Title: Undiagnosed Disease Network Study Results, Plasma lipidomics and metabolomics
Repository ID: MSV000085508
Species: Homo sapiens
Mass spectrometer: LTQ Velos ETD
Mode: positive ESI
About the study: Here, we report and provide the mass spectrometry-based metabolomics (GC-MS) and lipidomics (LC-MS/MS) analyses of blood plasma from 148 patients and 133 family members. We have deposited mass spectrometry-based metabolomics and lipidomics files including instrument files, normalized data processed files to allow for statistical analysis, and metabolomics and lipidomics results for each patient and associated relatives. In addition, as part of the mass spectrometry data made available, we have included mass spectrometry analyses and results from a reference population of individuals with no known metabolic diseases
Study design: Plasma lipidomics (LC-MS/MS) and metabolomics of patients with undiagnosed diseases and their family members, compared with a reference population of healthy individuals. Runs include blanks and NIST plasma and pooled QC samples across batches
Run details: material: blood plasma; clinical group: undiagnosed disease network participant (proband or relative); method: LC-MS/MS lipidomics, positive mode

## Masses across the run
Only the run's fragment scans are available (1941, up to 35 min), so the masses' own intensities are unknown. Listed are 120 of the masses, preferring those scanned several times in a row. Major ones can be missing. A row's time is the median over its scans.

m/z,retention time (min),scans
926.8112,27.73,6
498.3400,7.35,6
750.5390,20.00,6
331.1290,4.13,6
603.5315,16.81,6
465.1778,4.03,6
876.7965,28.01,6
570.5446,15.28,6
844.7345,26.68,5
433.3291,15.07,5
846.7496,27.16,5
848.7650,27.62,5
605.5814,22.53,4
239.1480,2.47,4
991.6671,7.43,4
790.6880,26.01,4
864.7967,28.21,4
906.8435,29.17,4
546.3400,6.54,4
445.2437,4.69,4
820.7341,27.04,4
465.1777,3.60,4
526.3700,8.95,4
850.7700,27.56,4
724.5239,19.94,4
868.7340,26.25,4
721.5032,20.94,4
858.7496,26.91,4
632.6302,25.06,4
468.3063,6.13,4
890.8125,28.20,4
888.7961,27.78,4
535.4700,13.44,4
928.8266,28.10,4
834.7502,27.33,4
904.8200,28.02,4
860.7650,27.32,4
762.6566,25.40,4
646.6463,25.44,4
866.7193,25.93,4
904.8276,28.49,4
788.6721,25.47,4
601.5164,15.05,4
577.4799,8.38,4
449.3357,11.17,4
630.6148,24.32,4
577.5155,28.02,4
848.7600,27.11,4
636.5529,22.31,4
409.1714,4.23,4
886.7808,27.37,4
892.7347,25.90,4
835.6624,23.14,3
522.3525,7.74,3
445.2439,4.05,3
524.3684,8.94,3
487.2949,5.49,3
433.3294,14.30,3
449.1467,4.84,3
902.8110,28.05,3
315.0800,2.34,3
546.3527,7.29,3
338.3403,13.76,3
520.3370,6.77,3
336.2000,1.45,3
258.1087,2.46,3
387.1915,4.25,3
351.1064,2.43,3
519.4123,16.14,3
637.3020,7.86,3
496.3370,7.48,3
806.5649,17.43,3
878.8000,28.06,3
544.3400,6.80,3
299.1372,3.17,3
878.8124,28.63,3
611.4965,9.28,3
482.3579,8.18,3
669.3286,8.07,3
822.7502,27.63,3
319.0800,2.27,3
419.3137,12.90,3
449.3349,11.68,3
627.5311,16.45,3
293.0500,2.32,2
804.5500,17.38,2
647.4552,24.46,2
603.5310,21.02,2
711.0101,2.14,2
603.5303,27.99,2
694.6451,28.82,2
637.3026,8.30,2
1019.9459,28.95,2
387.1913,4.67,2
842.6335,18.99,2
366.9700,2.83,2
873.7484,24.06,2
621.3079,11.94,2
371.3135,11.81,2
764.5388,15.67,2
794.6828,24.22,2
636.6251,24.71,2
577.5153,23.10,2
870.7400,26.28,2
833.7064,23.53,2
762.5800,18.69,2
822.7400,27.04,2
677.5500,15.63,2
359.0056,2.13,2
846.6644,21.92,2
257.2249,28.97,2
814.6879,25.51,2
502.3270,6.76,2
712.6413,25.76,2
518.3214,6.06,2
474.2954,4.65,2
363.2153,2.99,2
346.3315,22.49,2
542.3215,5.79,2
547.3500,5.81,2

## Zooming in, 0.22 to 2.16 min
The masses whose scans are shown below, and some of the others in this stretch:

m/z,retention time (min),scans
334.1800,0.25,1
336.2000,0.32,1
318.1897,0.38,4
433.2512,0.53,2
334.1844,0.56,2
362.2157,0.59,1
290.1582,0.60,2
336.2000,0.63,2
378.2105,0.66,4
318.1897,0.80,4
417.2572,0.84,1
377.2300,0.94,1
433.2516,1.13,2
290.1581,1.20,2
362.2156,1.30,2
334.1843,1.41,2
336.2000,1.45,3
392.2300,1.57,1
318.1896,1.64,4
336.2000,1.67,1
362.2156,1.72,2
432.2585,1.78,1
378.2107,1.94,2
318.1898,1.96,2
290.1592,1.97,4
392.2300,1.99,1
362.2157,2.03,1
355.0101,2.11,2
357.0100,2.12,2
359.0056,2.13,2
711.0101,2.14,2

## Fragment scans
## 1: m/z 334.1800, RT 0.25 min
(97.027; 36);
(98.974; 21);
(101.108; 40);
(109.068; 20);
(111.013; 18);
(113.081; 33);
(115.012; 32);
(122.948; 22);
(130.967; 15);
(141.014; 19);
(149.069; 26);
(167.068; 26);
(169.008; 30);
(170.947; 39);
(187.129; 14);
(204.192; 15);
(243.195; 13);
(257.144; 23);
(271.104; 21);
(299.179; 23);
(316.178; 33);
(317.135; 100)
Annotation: Fragments with one fitting formula: 113.081 C4H9N4+.

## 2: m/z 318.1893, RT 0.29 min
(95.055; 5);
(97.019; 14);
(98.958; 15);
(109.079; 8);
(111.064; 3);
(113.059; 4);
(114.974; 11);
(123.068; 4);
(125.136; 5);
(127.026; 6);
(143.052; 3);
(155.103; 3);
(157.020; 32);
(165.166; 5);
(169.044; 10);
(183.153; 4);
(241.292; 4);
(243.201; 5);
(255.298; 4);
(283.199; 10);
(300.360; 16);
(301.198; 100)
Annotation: The ion is C15H28NO6+. A better scan would help confirm this. Some main peaks are unassigned, so the spectrum may be mixed.

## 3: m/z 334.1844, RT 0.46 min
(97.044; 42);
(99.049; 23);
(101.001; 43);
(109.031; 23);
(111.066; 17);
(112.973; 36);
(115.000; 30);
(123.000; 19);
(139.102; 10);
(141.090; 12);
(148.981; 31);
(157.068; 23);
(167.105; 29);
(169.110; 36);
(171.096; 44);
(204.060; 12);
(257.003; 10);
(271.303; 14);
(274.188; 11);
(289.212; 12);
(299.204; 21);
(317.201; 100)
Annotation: Fragments with one fitting formula: 141.090 C8H13O2+, 111.066 C4H7N4+.

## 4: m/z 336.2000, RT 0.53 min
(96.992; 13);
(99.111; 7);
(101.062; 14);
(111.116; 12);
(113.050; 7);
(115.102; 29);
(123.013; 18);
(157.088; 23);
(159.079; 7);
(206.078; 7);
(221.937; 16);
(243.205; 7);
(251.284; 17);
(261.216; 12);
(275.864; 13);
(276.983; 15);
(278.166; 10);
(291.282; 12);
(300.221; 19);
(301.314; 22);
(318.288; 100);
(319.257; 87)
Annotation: The ion is C15H30NO7+. This ion alone may not settle the call. Some main peaks are unassigned, so the spectrum may be mixed.

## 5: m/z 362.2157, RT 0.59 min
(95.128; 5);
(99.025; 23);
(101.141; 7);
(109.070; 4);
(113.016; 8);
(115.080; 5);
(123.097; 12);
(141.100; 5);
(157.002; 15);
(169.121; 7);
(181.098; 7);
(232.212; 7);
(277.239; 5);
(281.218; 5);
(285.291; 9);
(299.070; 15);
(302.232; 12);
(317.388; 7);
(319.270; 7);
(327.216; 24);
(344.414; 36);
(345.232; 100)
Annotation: The ion is C17H32NO7+. A better scan would help confirm this. Some main peaks are unassigned, so the spectrum may be mixed.

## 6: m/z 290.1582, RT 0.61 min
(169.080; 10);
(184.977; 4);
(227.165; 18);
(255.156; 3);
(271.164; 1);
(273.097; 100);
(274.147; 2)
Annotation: The ion is C13H24NO6+. A better scan would help confirm this. Some main peaks are unassigned, so the spectrum may be mixed.

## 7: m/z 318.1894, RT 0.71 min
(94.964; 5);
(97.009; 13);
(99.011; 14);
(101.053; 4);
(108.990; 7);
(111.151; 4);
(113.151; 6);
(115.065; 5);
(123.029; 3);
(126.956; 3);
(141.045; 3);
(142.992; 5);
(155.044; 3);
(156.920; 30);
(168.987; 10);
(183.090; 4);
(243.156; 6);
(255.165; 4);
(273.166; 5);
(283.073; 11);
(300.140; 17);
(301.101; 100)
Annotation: The ion is C15H28NO6+. A better scan would help confirm this. Some main peaks are unassigned, so the spectrum may be mixed.

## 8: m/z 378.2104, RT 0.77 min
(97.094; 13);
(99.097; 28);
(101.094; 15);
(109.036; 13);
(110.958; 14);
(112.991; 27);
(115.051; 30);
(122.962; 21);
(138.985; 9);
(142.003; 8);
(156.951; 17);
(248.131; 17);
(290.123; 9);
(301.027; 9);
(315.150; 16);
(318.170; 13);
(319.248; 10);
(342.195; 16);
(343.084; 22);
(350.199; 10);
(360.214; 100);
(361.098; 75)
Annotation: Ion formula probably C17H32NO8+. A better scan would help confirm this. Some main peaks are unassigned, so the spectrum may be mixed.

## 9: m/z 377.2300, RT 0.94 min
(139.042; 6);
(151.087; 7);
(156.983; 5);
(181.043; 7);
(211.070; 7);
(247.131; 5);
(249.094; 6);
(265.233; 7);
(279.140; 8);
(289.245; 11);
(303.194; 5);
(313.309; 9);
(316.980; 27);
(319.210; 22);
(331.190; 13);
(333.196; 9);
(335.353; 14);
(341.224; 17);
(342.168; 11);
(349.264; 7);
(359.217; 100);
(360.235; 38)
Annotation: Ion formula probably C22H33O5+. Some main peaks are unassigned, so the spectrum may be mixed.

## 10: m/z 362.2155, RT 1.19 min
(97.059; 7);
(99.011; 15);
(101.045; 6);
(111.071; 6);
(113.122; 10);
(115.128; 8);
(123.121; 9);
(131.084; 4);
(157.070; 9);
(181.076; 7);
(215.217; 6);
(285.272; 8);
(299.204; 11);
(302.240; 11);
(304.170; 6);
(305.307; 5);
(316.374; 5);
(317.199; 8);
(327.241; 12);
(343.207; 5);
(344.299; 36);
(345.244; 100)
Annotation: The ion is C17H32NO7+. A better scan would help confirm this. Some main peaks are unassigned, so the spectrum may be mixed.

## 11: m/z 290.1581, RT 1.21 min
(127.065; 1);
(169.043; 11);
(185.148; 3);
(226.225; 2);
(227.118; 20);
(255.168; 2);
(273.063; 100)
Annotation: The ion is C13H24NO6+. A better scan would help confirm this. Some main peaks are unassigned, so the spectrum may be mixed.

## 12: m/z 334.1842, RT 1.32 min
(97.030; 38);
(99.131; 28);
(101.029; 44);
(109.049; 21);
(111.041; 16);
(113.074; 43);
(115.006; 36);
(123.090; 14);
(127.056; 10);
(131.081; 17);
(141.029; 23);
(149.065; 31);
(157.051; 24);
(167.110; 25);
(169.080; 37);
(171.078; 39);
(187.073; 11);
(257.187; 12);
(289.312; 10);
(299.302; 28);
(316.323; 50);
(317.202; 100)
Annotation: Fragments with one fitting formula: 141.029 C5H5N2O3+, 131.081 C5H11N2O2+, 109.049 C3H9O4+.

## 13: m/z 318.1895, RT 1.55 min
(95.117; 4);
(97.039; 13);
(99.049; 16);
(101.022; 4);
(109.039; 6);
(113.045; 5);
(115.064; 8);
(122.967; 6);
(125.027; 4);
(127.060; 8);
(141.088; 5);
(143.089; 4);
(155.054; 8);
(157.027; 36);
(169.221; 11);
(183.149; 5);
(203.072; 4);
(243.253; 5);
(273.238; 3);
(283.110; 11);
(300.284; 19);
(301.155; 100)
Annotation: The ion is C15H28NO6+. A better scan would help confirm this. Some main peaks are unassigned, so the spectrum may be mixed.

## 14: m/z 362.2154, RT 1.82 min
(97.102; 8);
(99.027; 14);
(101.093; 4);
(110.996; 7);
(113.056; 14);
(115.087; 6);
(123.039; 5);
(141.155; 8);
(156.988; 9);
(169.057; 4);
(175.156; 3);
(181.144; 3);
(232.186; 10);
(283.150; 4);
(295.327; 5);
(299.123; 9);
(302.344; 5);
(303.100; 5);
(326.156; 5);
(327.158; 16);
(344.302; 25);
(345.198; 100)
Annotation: The ion is C17H32NO7+. A better scan would help confirm this. Some main peaks are unassigned, so the spectrum may be mixed.

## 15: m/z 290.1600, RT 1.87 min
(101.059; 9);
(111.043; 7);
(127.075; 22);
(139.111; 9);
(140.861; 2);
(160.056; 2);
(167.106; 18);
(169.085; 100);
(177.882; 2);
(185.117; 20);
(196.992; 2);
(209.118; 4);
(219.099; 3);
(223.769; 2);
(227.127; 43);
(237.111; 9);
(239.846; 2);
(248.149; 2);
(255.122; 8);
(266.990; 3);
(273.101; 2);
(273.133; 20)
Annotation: Fragments with one fitting formula: 169.085 C9H13O3+, 167.106 C10H15O2+, 139.111 C9H15O+, 127.075 C7H11O2+, 111.043 C6H7O2+, 101.059 C5H9O2+.

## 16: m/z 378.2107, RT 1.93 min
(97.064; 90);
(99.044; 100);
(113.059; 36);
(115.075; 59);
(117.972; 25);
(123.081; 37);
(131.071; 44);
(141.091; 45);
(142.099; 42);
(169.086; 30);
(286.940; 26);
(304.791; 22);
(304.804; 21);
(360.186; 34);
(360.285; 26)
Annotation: Formula candidates: C17H32NO8+, score 0.24. Fragments with one fitting formula: 141.091 C8H13O2+, 115.075 C6H11O2+, 113.059 C6H9O2+, 99.044 C5H7O2+, 97.064 C6H9O+.

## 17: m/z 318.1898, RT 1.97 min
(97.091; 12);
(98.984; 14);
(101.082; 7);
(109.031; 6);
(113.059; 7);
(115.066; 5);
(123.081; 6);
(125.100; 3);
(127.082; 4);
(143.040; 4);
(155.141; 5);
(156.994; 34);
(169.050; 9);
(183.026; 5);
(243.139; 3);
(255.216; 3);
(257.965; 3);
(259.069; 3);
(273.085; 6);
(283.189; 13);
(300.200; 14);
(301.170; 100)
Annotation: The ion is C15H28NO6+. A better scan would help confirm this. Some main peaks are unassigned, so the spectrum may be mixed.

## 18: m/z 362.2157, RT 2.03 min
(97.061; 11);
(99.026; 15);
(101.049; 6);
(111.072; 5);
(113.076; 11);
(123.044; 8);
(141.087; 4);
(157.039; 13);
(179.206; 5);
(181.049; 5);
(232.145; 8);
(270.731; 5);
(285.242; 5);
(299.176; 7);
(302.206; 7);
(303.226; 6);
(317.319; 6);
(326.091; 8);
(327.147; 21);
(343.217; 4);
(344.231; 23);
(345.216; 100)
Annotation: The ion is C17H32NO7+. A better scan would help confirm this.

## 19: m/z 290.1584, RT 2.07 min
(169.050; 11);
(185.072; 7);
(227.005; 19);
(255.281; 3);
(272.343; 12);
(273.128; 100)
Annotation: The ion is C13H24NO6+. A better scan would help confirm this.

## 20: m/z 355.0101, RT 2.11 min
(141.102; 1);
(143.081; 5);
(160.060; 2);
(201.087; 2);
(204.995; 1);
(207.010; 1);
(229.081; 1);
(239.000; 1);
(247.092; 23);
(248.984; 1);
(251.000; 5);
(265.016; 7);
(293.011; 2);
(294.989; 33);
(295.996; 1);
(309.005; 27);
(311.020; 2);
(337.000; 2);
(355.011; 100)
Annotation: Neutral losses: CH2O2 to 309.005, C2H4O2 to 294.989. Fragments with one fitting formula: 143.081 C6H11N2O2+.

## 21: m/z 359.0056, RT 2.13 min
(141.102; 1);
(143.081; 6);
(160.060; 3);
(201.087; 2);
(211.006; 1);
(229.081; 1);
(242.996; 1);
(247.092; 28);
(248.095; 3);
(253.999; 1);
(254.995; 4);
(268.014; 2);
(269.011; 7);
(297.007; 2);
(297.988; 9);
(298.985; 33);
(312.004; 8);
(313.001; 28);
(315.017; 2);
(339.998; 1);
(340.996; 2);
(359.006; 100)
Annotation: Neutral losses: CH2O2 to 313.001, C2H4O2 to 298.985. Fragments with one fitting formula: 143.081 C6H11N2O2+.

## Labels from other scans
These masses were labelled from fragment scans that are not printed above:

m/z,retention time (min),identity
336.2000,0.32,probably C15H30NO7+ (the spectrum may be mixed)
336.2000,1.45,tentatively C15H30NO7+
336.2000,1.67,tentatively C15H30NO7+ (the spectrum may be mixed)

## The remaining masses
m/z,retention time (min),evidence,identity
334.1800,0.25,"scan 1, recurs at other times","unknown (perhaps background, or a peak's tail)"
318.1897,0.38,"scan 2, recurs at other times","probably C15H28NO6+ (the spectrum may be mixed) (perhaps background, or a peak's tail)"
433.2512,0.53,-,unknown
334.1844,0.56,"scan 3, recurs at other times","unknown (perhaps background, or a peak's tail)"
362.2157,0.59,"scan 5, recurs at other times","probably C17H32NO7+ (the spectrum may be mixed) (perhaps background, or a peak's tail)"
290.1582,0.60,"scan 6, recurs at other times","probably C13H24NO6+ (the spectrum may be mixed) (perhaps background, or a peak's tail)"
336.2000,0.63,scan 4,probably C15H30NO7+ (the spectrum may be mixed)
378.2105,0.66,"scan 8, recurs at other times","tentatively C17H32NO8+ (the spectrum may be mixed) (perhaps background, or a peak's tail)"
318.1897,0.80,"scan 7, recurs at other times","probably C15H28NO6+ (the spectrum may be mixed) (perhaps background, or a peak's tail)"
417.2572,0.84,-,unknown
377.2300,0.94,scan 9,tentatively C22H33O5+ (the spectrum may be mixed)
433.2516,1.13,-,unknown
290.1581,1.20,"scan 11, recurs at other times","probably C13H24NO6+ (the spectrum may be mixed) (perhaps background, or a peak's tail)"
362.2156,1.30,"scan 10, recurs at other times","probably C17H32NO7+ (the spectrum may be mixed) (perhaps background, or a peak's tail)"
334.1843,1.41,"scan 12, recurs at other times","unknown (perhaps background, or a peak's tail)"
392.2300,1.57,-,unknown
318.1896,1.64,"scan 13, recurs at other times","probably C15H28NO6+ (the spectrum may be mixed) (perhaps background, or a peak's tail)"
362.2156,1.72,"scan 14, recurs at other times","probably C17H32NO7+ (the spectrum may be mixed) (perhaps background, or a peak's tail)"
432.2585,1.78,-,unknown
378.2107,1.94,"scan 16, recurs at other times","unknown (perhaps background, or a peak's tail)"
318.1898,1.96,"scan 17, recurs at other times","probably C15H28NO6+ (the spectrum may be mixed) (perhaps background, or a peak's tail)"
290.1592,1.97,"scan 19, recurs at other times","probably C13H24NO6+ (perhaps background, or a peak's tail)"
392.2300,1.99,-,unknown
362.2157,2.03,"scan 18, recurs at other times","probably C17H32NO7+ (perhaps background, or a peak's tail)"
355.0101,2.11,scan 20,unknown
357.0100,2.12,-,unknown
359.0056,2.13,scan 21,unknown
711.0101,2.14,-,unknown